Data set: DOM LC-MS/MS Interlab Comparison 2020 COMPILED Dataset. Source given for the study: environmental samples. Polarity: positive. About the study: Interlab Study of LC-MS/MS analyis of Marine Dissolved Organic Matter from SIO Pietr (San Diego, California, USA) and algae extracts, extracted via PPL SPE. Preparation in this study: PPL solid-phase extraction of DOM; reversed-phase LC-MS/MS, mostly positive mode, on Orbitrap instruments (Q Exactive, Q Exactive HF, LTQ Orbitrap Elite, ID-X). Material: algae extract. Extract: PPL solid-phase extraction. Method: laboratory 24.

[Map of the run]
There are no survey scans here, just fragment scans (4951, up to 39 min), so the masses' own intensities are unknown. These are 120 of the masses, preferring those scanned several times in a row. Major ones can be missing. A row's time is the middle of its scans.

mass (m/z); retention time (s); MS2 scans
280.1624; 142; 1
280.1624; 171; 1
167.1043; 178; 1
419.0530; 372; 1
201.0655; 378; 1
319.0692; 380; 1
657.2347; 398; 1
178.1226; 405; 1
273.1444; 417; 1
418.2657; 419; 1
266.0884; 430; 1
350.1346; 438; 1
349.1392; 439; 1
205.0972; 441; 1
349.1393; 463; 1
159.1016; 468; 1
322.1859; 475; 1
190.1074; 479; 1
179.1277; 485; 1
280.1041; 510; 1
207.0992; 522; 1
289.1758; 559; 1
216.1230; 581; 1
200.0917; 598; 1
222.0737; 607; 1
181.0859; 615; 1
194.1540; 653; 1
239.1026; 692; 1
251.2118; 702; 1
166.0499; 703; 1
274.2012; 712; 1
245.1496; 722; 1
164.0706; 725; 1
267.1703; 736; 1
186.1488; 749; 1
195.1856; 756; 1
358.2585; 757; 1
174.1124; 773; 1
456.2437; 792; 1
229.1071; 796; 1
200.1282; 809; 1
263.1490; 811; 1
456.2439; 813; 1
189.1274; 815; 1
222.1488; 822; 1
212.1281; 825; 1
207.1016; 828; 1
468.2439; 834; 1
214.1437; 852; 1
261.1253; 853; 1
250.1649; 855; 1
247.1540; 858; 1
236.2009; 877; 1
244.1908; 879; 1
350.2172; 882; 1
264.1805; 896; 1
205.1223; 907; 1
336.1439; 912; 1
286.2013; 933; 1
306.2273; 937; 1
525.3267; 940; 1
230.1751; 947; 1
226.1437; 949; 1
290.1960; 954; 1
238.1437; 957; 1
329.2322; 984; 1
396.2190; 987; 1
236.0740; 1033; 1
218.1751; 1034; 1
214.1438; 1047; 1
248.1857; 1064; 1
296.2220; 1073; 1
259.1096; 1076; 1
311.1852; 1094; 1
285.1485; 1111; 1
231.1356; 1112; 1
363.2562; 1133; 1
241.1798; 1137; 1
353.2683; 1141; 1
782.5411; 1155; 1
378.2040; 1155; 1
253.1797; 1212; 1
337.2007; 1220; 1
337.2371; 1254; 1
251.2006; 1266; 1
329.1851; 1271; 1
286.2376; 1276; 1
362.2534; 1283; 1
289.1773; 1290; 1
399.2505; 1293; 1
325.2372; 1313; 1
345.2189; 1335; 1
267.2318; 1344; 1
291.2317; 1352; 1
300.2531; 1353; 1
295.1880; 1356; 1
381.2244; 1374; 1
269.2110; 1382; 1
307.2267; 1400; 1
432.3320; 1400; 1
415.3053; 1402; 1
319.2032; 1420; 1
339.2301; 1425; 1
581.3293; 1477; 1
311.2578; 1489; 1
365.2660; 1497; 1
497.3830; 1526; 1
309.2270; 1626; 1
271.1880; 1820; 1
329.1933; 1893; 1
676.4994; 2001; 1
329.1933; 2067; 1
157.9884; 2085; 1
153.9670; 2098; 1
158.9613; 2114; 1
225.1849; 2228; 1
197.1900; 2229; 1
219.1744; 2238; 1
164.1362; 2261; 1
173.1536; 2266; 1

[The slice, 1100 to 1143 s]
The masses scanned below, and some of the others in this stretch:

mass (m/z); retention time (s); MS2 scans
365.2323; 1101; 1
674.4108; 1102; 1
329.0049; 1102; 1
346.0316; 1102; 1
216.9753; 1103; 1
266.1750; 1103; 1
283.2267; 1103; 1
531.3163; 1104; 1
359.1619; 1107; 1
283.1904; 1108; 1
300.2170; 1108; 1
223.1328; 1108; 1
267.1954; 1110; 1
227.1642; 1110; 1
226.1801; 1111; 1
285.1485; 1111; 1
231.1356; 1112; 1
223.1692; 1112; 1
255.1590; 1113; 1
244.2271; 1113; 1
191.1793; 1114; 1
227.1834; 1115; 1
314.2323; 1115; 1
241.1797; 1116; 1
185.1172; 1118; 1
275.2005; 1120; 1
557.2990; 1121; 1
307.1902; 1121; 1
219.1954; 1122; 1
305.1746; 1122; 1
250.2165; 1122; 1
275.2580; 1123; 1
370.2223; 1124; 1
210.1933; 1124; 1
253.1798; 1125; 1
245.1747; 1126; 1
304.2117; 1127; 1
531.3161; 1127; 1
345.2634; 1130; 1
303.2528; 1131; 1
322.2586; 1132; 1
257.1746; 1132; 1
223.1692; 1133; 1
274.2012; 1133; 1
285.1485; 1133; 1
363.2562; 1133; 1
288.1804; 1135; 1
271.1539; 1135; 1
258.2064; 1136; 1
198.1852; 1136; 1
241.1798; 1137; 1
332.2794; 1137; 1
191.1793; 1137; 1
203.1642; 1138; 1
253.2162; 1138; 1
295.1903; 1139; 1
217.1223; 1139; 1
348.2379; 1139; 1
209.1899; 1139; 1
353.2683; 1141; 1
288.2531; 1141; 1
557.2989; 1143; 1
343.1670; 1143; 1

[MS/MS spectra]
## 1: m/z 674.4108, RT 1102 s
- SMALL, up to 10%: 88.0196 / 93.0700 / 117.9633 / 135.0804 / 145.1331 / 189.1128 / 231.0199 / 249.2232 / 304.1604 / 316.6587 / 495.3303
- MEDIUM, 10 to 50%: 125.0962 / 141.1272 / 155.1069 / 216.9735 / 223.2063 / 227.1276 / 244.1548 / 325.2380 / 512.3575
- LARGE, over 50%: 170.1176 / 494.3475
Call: Tentative composition C34H60NO12+.
Fragment ions:
  93.0700: C7H9+
  125.0962: C8H13O+
  135.0804: C9H11O+
  141.1272: C9H17O+
  155.1069: C9H15O2+
  170.1176: C9H16NO2+
  189.1128: C9H17O4+
  223.2063: C15H27O+
  227.1276: C12H19O4+
  244.1548: C12H22NO4+
  325.2380: C19H33O4+
  494.3475: C28H48NO6+
  512.3575: C28H50NO7+

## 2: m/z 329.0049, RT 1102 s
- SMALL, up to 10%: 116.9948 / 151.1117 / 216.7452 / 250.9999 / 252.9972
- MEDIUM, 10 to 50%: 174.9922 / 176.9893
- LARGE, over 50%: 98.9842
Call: Formula candidates: C6H11N4O8P2+, score 0.09. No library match.

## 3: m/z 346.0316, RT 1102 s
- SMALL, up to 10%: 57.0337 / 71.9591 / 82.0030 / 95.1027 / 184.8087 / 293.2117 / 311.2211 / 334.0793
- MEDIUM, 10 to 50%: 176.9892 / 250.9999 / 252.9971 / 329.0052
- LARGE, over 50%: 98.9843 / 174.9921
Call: Precursor loses NH3 to 329.0052. Low-mass fragments fit 57.0337 C3H5O+. Formula: undetermined. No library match.

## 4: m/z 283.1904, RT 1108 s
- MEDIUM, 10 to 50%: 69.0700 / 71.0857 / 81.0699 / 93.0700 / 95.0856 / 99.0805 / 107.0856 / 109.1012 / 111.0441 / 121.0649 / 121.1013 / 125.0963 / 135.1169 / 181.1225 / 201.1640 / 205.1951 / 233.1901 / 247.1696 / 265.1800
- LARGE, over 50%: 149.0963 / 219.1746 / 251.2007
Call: Composition C16H27O4+; not identified further.
Fragment ions:
  69.0700: C5H9+
  71.0857: C5H11+
  81.0699: C6H9+
  93.0700: C7H9+
  95.0856: C7H11+
  99.0805: C6H11O+
  107.0856: C8H11+
  109.1012: C8H13+
  111.0441: C6H7O2+
  121.0649: C8H9O+
  125.0963: C8H13O+
  135.1169: C10H15+
  149.0963: C10H13O+
  181.1225: C11H17O2+
  201.1640: C15H21+
  205.1951: C15H25+
  219.1746: C15H23O+
  247.1696: C16H23O2+
  265.1800: C16H25O3+

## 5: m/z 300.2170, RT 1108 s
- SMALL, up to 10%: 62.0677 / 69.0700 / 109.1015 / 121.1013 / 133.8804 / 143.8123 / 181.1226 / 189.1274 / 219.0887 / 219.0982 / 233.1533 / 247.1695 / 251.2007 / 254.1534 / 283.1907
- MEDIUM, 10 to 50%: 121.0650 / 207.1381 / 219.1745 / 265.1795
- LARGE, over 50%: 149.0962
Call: Composition C16H30NO4+; not identified further.
Fragment ions:
  109.1015: C8H13+
  121.0650: C8H9O+
  149.0962: C10H13O+
  181.1226: C11H17O2+
  207.1381: C13H19O2+
  219.1745: C15H23O+
  247.1695: C16H23O2+
  265.1795: C16H25O3+
  283.1907: C16H27O4+

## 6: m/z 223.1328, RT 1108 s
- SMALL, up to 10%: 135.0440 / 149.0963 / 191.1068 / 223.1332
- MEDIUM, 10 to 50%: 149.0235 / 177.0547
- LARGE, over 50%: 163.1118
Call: C13H19O3+; most likely C13H18O3 as [M+H]+. No structure assigned.
Fragment ions:
  163.1118: C11H15O+
  191.1068: C12H15O2+
  223.1332: precursor

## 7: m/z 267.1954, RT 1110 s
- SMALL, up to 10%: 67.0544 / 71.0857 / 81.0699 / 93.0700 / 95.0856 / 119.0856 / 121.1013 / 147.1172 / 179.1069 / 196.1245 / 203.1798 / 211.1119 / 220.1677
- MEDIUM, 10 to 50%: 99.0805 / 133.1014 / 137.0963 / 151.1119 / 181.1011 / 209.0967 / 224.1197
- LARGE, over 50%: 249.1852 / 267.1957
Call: Composition C16H27O3+; not identified further.
Fragment ions:
  67.0544: C5H7+
  71.0857: C5H11+
  81.0699: C6H9+
  93.0700: C7H9+
  95.0856: C7H11+
  99.0805: C6H11O+
  119.0856: C9H11+
  133.1014: C10H13+
  137.0963: C9H13O+
  147.1172: C11H15+
  151.1119: C10H15O+
  179.1069: C11H15O2+
  203.1798: C15H23+
  249.1852: C16H25O2+
  267.1957: precursor

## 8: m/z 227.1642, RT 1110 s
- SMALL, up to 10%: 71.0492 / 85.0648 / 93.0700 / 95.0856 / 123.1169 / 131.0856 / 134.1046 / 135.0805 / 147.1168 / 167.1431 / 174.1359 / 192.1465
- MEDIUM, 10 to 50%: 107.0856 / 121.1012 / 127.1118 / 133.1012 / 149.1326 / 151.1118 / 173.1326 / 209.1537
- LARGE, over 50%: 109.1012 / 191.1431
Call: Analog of 7-methylidene-10-oxo-4-propan-2-ylundec-5-enoic acid (C=C(C=CC(CCC(=O)O)C(C)C)CCC(C)=O); mass difference -26.0157, -C2H2. That gives C13H22O3 ([M+H]+). The formula is firmer than the structure.
Fragment ions:
  71.0492: C4H7O+
  85.0648: C5H9O+
  93.0700: C7H9+
  95.0856: C7H11+
  107.0856: C8H11+
  109.1012: C8H13+
  123.1169: C9H15+
  127.1118: C8H15O+
  131.0856: C10H11+
  133.1012: C10H13+
  147.1168: C11H15+
  149.1326: C11H17+
  151.1118: C10H15O+
  167.1431: C11H19O+
  173.1326: C13H17+
  191.1431: C13H19O+
  209.1537: C13H21O2+

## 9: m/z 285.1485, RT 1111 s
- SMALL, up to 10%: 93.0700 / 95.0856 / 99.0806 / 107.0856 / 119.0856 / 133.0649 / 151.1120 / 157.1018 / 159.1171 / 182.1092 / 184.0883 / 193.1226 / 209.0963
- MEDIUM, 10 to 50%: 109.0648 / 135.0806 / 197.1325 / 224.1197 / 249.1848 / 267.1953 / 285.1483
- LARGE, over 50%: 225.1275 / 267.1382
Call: Composition C18H21O3+; not identified further.
Fragment ions:
  93.0700: C7H9+
  95.0856: C7H11+
  99.0806: C6H11O+
  107.0856: C8H11+
  109.0648: C7H9O+
  119.0856: C9H11+
  133.0649: C9H9O+
  135.0806: C9H11O+
  151.1120: C10H15O+
  157.1018: C12H13+
  159.1171: C12H15+
  193.1226: C12H17O2+
  197.1325: C15H17+
  209.0963: C15H13O+
  224.1197: C16H16O+•
  225.1275: C16H17O+
  267.1382: C18H19O2+
  285.1483: precursor

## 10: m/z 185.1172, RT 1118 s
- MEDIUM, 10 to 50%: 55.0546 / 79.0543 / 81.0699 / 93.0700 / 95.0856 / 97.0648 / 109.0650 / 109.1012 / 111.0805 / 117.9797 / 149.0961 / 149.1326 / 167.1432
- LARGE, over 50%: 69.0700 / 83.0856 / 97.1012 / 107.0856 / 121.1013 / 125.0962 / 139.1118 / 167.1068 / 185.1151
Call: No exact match. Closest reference: FA 13:1;O2 ([M+H-H2O]+ 227.1642), shifted by -42.0470 (-C3H6). That gives C10H17O3+. The formula is firmer than the structure.
Fragment ions:
  55.0546: C4H7+
  69.0700: C5H9+
  79.0543: C6H7+
  81.0699: C6H9+
  83.0856: C6H11+
  93.0700: C7H9+
  95.0856: C7H11+
  97.0648: C6H9O+
  97.1012: C7H13+
  107.0856: C8H11+
  109.1012: C8H13+
  111.0805: C7H11O+
  125.0962: C8H13O+
  139.1118: C9H15O+

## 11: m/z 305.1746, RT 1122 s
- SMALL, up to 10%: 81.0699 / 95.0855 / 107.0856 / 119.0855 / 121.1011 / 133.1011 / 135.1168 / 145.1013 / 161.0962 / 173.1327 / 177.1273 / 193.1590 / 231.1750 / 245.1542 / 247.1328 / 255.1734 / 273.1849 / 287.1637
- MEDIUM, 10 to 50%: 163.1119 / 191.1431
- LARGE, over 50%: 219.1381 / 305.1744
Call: Composition C18H25O4+; not identified further.
Fragment ions:
  81.0699: C6H9+
  95.0855: C7H11+
  107.0856: C8H11+
  119.0855: C9H11+
  133.1011: C10H13+
  135.1168: C10H15+
  145.1013: C11H13+
  161.0962: C11H13O+
  163.1119: C11H15O+
  173.1327: C13H17+
  177.1273: C12H17O+
  191.1431: C13H19O+
  193.1590: C13H21O+
  219.1381: C14H19O2+
  231.1750: C16H23O+
  245.1542: C16H21O2+
  247.1328: C15H19O3+
  287.1637: C18H23O3+
  305.1744: precursor

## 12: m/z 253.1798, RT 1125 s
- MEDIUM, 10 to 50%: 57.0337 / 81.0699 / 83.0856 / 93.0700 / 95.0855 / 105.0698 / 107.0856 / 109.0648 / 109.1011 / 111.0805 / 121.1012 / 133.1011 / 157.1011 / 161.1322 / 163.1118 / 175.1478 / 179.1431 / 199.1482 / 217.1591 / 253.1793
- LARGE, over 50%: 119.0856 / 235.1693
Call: Composition C15H25O3+; not identified further.
Fragment ions:
  57.0337: C3H5O+
  81.0699: C6H9+
  83.0856: C6H11+
  93.0700: C7H9+
  95.0855: C7H11+
  105.0698: C8H9+
  107.0856: C8H11+
  109.0648: C7H9O+
  109.1011: C8H13+
  111.0805: C7H11O+
  119.0856: C9H11+
  133.1011: C10H13+
  157.1011: C12H13+
  161.1322: C12H17+
  163.1118: C11H15O+
  175.1478: C13H19+
  179.1431: C12H19O+
  199.1482: C15H19+
  217.1591: C15H21O+
  235.1693: C15H23O2+
  253.1793: precursor

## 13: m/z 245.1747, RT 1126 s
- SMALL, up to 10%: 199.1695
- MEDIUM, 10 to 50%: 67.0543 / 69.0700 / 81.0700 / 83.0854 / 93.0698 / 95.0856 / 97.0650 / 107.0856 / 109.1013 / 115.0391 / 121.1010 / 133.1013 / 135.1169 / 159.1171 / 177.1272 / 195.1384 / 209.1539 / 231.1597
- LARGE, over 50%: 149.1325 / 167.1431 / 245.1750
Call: C13H25O4+; most likely C13H24O4 as [M+H]+. No structure assigned.
Chance of each structure for C13H24O4 [M+H]+:
  12-methoxy-12-oxododecanoic acid, COC(=O)CCCCCCCCCCC(=O)O: 0.08
  Brassylic acid, O=C(O)CCCCCCCCCCCC(=O)O: 0.03
  other: 0.89
Fragment ions:
  67.0543: C5H7+
  69.0700: C5H9+
  81.0700: C6H9+
  83.0854: C6H11+
  93.0698: C7H9+
  95.0856: C7H11+
  97.0650: C6H9O+
  107.0856: C8H11+
  109.1013: C8H13+
  115.0391: C5H7O3+
  133.1013: C10H13+
  135.1169: C10H15+
  149.1325: C11H17+
  159.1171: C12H15+
  167.1431: C11H19O+
  177.1272: C12H17O+
  195.1384: C12H19O2+
  199.1695: C12H23O2+
  209.1539: C13H21O2+
  231.1597: C12H23O4+
  245.1750: precursor

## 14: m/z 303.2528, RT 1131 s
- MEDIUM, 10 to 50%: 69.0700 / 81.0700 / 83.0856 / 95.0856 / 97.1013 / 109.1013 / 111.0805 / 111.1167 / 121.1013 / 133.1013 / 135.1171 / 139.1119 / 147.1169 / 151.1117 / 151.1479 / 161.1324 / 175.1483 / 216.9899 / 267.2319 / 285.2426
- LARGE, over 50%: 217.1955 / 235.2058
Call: C17H35O4+; most likely C17H34O4 as [M+H]+. No structure assigned. Likely class: Fatty Acyls.
Chance of each structure for C17H34O4 [M+H]+:
  methyl 10,16-dihydroxyhexadecanoate, COC(=O)CCCCCCCCC(O)CCCCCCO: 0.28
  methyl 9,16-dihydroxyhexadecanoate, COC(=O)CCCCCCCC(O)CCCCCCCO: 0.14
  methyl 7,16-dihydroxyhexadecanoate, COC(=O)CCCCCC(O)CCCCCCCCCO: 0.04
  methyl 8,16-dihydroxyhexadecanoate, COC(=O)CCCCCCC(O)CCCCCCCCO: 0.03
  other: 0.51
Fragment ions:
  69.0700: C5H9+
  81.0700: C6H9+
  83.0856: C6H11+
  95.0856: C7H11+
  97.1013: C7H13+
  109.1013: C8H13+
  111.0805: C7H11O+
  111.1167: C8H15+
  133.1013: C10H13+
  135.1171: C10H15+
  139.1119: C9H15O+
  147.1169: C11H15+
  151.1117: C10H15O+
  151.1479: C11H19+
  161.1324: C12H17+
  217.1955: C16H25+
  235.2058: C16H27O+
  267.2319: C17H31O2+
  285.2426: C17H33O3+

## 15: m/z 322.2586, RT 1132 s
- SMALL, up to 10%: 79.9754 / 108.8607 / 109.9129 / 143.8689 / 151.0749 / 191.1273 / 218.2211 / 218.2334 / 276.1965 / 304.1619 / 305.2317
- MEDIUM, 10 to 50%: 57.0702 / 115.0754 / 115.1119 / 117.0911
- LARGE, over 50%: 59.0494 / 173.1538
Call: C16H36NO5+; most likely C16H32O5 as [M+NH4]+. No structure assigned. Likely class: Organooxygen compounds.
Fragment ions:
  57.0702: C4H9+
  59.0494: C3H7O+
  115.0754: C6H11O2+
  115.1119: C7H15O+
  117.0911: C6H13O2+
  151.0749: C9H11O2+
  173.1538: C10H21O2+
  191.1273: C9H19O4+
  305.2317: C16H33O5+

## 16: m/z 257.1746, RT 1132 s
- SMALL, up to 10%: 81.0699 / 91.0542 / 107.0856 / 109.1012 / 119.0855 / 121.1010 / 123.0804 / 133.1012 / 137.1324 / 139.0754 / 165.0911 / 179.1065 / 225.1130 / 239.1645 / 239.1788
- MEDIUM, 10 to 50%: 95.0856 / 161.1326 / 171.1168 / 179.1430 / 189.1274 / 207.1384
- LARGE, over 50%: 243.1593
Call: Composition C14H25O4+; not identified further.
Fragment ions:
  81.0699: C6H9+
  91.0542: C7H7+
  95.0856: C7H11+
  107.0856: C8H11+
  109.1012: C8H13+
  119.0855: C9H11+
  123.0804: C8H11O+
  133.1012: C10H13+
  137.1324: C10H17+
  139.0754: C8H11O2+
  161.1326: C12H17+
  171.1168: C13H15+
  179.1065: C11H15O2+
  179.1430: C12H19O+
  189.1274: C13H17O+
  207.1384: C13H19O2+
  239.1645: C14H23O3+
  243.1593: C13H23O4+

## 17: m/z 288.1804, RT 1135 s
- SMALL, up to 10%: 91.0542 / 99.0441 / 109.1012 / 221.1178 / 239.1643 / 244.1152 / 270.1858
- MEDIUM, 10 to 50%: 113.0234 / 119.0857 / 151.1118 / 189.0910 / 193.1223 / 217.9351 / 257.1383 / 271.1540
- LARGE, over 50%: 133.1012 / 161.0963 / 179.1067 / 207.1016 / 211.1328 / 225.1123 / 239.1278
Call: Composition C14H26NO5+; not identified further.
Fragment ions:
  91.0542: C7H7+
  99.0441: C5H7O2+
  109.1012: C8H13+
  113.0234: C5H5O3+
  119.0857: C9H11+
  133.1012: C10H13+
  151.1118: C10H15O+
  161.0963: C11H13O+
  179.1067: C11H15O2+
  189.0910: C12H13O2+
  193.1223: C12H17O2+
  207.1016: C12H15O3+
  211.1328: C12H19O3+
  221.1178: C13H17O3+
  225.1123: C12H17O4+
  239.1278: C13H19O4+
  257.1383: C13H21O5+
  271.1540: C14H23O5+

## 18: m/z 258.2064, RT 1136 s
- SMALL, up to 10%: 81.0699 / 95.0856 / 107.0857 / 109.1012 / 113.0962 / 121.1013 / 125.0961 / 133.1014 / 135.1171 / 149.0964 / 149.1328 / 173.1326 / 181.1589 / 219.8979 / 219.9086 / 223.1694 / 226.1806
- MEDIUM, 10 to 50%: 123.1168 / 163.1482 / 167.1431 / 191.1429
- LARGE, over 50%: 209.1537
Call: C14H28NO3+; most likely C14H24O3 as [M+NH4]+. No structure assigned.
Fragment ions:
  95.0856: C7H11+
  107.0857: C8H11+
  109.1012: C8H13+
  123.1168: C9H15+
  125.0961: C8H13O+
  133.1014: C10H13+
  135.1171: C10H15+
  149.1328: C11H17+
  163.1482: C12H19+
  167.1431: C11H19O+
  173.1326: C13H17+
  181.1589: C12H21O+
  191.1429: C13H19O+
  209.1537: C13H21O2+
  226.1806: C13H24NO2+

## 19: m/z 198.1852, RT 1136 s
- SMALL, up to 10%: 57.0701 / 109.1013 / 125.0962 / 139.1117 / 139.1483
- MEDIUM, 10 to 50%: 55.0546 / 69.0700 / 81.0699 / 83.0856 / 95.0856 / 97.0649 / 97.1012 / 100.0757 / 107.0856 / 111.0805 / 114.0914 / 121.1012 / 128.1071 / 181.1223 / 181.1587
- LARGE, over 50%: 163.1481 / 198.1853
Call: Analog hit: 12-Hydroxy lauric acid | O=C(O)CCCCCCCCCCCO | [M+H-H2O]+ | delta -0.9840 | +HN -O. Ion formula C12H24NO+. Likely change: O replaced by NH (such as acid to amide).
Fragment ions:
  55.0546: C4H7+
  57.0701: C4H9+
  69.0700: C5H9+
  81.0699: C6H9+
  83.0856: C6H11+
  95.0856: C7H11+
  97.0649: C6H9O+
  97.1012: C7H13+
  100.0757: C5H10NO+
  107.0856: C8H11+
  109.1013: C8H13+
  111.0805: C7H11O+
  114.0914: C6H12NO+
  125.0962: C8H13O+
  128.1071: C7H14NO+
  139.1117: C9H15O+
  139.1483: C10H19+
  163.1481: C12H19+
  181.1587: C12H21O+
  198.1853: precursor

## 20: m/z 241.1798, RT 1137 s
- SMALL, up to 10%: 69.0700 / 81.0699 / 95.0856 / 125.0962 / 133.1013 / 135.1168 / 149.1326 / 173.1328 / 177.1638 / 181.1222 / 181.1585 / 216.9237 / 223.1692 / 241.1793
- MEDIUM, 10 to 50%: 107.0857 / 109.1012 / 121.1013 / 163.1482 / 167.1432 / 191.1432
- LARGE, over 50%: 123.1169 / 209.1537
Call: Elutes with scan 18, and the two masses fit one molecule, C14H24O3, as [M+NH4]+ there and [M+H]+ here. So this ion is probably C14H25O3+.
Fragment ions:
  69.0700: C5H9+
  81.0699: C6H9+
  95.0856: C7H11+
  107.0857: C8H11+
  109.1012: C8H13+
  123.1169: C9H15+
  125.0962: C8H13O+
  135.1168: C10H15+
  149.1326: C11H17+
  163.1482: C12H19+
  167.1432: C11H19O+
  177.1638: C13H21+
  181.1222: C11H17O2+
  181.1585: C12H21O+
  191.1432: C13H19O+
  209.1537: C13H21O2+
  223.1692: C14H23O2+
  241.1793: precursor

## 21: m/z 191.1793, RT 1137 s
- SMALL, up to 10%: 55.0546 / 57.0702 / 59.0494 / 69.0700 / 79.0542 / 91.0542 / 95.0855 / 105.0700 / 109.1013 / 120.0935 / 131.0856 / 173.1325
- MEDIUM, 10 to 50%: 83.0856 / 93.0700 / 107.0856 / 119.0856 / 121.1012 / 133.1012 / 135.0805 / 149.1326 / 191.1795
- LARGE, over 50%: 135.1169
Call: Composition C14H23+; not identified further. May be an in-source fragment.
Fragment ions:
  57.0702: C4H9+
  69.0700: C5H9+
  83.0856: C6H11+
  91.0542: C7H7+
  93.0700: C7H9+
  95.0855: C7H11+
  105.0700: C8H9+
  107.0856: C8H11+
  109.1013: C8H13+
  119.0856: C9H11+
  133.1012: C10H13+
  135.1169: C10H15+
  149.1326: C11H17+
  191.1795: precursor

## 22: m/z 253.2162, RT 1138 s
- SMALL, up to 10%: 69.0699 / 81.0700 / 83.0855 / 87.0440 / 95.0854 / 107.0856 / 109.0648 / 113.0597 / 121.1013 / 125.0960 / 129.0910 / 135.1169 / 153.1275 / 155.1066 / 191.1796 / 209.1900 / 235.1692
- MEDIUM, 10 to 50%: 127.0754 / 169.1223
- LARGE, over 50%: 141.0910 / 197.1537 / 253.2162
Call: Composition C16H29O2+; not identified further.
Fragment ions:
  69.0699: C5H9+
  83.0855: C6H11+
  95.0854: C7H11+
  107.0856: C8H11+
  109.0648: C7H9O+
  113.0597: C6H9O2+
  125.0960: C8H13O+
  127.0754: C7H11O2+
  135.1169: C10H15+
  141.0910: C8H13O2+
  153.1275: C10H17O+
  169.1223: C10H17O2+
  191.1796: C14H23+
  197.1537: C12H21O2+
  209.1900: C14H25O+
  253.2162: precursor

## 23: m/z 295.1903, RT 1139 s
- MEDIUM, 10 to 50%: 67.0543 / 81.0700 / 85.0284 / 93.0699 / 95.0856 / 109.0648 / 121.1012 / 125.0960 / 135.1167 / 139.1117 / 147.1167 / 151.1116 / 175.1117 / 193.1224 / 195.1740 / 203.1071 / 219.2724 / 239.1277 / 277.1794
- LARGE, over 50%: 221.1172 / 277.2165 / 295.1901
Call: Composition C17H27O4+; not identified further.
Fragment ions:
  67.0543: C5H7+
  81.0700: C6H9+
  85.0284: C4H5O2+
  93.0699: C7H9+
  95.0856: C7H11+
  109.0648: C7H9O+
  125.0960: C8H13O+
  135.1167: C10H15+
  139.1117: C9H15O+
  147.1167: C11H15+
  151.1116: C10H15O+
  175.1117: C12H15O+
  193.1224: C12H17O2+
  195.1740: C13H23O+
  221.1172: C13H17O3+
  239.1277: C13H19O4+
  277.1794: C17H25O3+
  295.1901: precursor

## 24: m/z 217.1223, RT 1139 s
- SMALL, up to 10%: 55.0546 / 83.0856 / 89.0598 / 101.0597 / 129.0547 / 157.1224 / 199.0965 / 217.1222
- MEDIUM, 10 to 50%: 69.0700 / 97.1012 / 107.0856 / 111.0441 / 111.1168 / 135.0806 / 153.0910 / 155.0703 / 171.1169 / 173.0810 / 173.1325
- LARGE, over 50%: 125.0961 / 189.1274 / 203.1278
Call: Composition C14H17O2+; not identified further.
Fragment ions:
  55.0546: C4H7+
  69.0700: C5H9+
  83.0856: C6H11+
  97.1012: C7H13+
  101.0597: C5H9O2+
  107.0856: C8H11+
  111.0441: C6H7O2+
  125.0961: C8H13O+
  135.0806: C9H11O+
  153.0910: C9H13O2+
  171.1169: C13H15+
  173.1325: C13H17+
  189.1274: C13H17O+
  217.1222: precursor

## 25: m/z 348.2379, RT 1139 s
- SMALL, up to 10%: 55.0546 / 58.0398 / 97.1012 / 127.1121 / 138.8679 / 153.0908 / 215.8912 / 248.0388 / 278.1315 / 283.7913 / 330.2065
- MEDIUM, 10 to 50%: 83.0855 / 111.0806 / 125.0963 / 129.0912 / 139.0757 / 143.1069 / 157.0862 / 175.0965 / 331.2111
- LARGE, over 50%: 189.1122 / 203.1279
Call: C17H34NO6+; most likely C17H30O6 as [M+NH4]+. No structure assigned. Likely class: Fatty Acyls.
Chance of each structure for C17H30O6 [M+NH4]+:
  O=C(O)CCCCCCCOC(=O)CCCCCCCC(=O)O (in silico): 0.11
  other: 0.89
Fragment ions:
  55.0546: C4H7+
  83.0855: C6H11+
  97.1012: C7H13+
  111.0806: C7H11O+
  125.0963: C8H13O+
  127.1121: C8H15O+
  129.0912: C7H13O2+
  139.0757: C8H11O2+
  143.1069: C8H15O2+
  153.0908: C9H13O2+
  157.0862: C8H13O3+
  175.0965: C8H15O4+
  189.1122: C9H17O4+
  203.1279: C10H19O4+
  331.2111: C17H31O6+

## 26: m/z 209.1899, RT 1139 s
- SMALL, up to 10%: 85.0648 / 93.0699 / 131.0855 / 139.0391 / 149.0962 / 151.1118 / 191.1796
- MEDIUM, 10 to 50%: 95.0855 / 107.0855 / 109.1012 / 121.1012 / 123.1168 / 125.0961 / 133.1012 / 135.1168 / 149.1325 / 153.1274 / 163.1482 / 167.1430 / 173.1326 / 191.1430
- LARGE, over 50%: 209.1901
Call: Composition C14H25O+; not identified further.
Fragment ions:
  85.0648: C5H9O+
  93.0699: C7H9+
  95.0855: C7H11+
  107.0855: C8H11+
  109.1012: C8H13+
  123.1168: C9H15+
  125.0961: C8H13O+
  135.1168: C10H15+
  149.1325: C11H17+
  151.1118: C10H15O+
  153.1274: C10H17O+
  163.1482: C12H19+
  167.1430: C11H19O+
  191.1796: C14H23+
  209.1901: precursor

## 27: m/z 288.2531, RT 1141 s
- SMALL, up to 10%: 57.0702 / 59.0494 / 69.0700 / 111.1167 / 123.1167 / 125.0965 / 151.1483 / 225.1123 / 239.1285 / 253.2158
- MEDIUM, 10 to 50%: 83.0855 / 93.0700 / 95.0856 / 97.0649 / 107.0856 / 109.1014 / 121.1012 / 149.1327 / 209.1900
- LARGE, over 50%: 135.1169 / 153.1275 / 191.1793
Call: Composition C16H34NO3+; not identified further.
Fragment ions:
  57.0702: C4H9+
  59.0494: C3H7O+
  69.0700: C5H9+
  83.0855: C6H11+
  93.0700: C7H9+
  95.0856: C7H11+
  97.0649: C6H9O+
  107.0856: C8H11+
  109.1014: C8H13+
  111.1167: C8H15+
  123.1167: C9H15+
  125.0965: C8H13O+
  135.1169: C10H15+
  149.1327: C11H17+
  151.1483: C11H19+
  153.1275: C10H17O+
  191.1793: C14H23+
  209.1900: C14H25O+
  253.2158: C16H29O2+

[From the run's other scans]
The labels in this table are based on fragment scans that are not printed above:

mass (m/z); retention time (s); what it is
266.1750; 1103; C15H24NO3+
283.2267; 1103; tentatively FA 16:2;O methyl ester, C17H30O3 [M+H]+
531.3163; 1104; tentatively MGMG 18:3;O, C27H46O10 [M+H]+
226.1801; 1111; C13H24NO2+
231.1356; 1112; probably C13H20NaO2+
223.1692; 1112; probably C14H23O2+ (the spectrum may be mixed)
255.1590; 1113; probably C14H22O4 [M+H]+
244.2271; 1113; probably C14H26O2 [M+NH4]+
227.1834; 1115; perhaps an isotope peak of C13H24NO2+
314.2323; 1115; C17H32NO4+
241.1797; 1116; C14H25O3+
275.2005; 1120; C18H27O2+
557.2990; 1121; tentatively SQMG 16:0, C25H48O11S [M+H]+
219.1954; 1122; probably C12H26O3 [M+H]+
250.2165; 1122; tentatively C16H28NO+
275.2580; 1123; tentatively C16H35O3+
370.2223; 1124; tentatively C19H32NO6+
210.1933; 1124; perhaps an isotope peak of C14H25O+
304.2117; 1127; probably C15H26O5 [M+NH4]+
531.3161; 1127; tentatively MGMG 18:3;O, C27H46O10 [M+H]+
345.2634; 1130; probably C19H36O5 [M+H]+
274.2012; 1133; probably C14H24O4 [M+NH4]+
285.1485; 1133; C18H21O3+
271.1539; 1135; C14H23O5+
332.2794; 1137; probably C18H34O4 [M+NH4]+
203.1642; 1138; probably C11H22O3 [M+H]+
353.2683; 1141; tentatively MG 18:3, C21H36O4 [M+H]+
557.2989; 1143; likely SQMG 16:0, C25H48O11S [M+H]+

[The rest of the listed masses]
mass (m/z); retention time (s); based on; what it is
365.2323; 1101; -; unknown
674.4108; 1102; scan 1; tentatively C34H60NO12+
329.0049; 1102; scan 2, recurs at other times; unknown (perhaps background, or a peak's tail)
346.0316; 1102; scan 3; unknown
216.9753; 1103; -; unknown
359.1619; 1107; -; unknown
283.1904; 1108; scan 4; C16H27O4+
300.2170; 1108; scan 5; C16H30NO4+
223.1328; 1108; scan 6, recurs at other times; probably C13H18O3 [M+H]+ (perhaps background, or a peak's tail)
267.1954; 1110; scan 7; C16H27O3+
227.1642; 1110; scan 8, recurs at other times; probably C13H22O3 [M+H]+ (perhaps background, or a peak's tail)
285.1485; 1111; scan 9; C18H21O3+
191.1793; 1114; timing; probably [M+H-2H2O]+ of the molecule that gives 244.2271 (C14H26O2)
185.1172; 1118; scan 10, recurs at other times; C10H17O3+ (perhaps background, or a peak's tail)
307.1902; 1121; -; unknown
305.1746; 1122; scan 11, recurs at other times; C18H25O4+ (perhaps background, or a peak's tail)
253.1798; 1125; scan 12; C15H25O3+
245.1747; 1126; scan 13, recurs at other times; probably C13H24O4 [M+H]+ (perhaps background, or a peak's tail)
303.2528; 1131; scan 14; probably C17H34O4 [M+H]+
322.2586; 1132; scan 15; probably C16H32O5 [M+NH4]+
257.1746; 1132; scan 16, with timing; probably [M+H]+ of the molecule that gives 274.2012 (C14H24O4)
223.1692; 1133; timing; probably [M+H-H2O]+ of the molecule that gives 241.1798 (C14H24O3)
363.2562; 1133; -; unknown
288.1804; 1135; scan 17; C14H26NO5+
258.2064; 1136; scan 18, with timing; probably [M+NH4]+ of the molecule that gives 241.1798 (C14H24O3)
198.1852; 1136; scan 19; C12H24NO+
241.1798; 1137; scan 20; probably C14H24O3 [M+H]+
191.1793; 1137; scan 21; C14H23+
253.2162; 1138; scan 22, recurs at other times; C16H29O2+ (perhaps background, or a peak's tail)
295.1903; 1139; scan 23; C17H27O4+
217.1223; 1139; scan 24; C14H17O2+
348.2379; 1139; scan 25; probably C17H30O6 [M+NH4]+
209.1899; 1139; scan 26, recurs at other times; C14H25O+ (perhaps background, or a peak's tail)
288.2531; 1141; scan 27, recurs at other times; C16H34NO3+ (perhaps background, or a peak's tail)
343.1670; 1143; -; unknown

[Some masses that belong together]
- At 1113 s, 2 masses probably come from one molecule, C14H26O2: 244.2271 [M+NH4]+ and 191.1793 [M+H-2H2O]+.
- At 1133 s, 2 masses probably come from one molecule, C14H24O4: 274.2012 [M+NH4]+ and 257.1746 [M+H]+.
- At 1137 s, 3 masses probably come from one molecule, C14H24O3: 241.1798 [M+H]+, 258.2064 [M+NH4]+ and 223.1692 [M+H-H2O]+.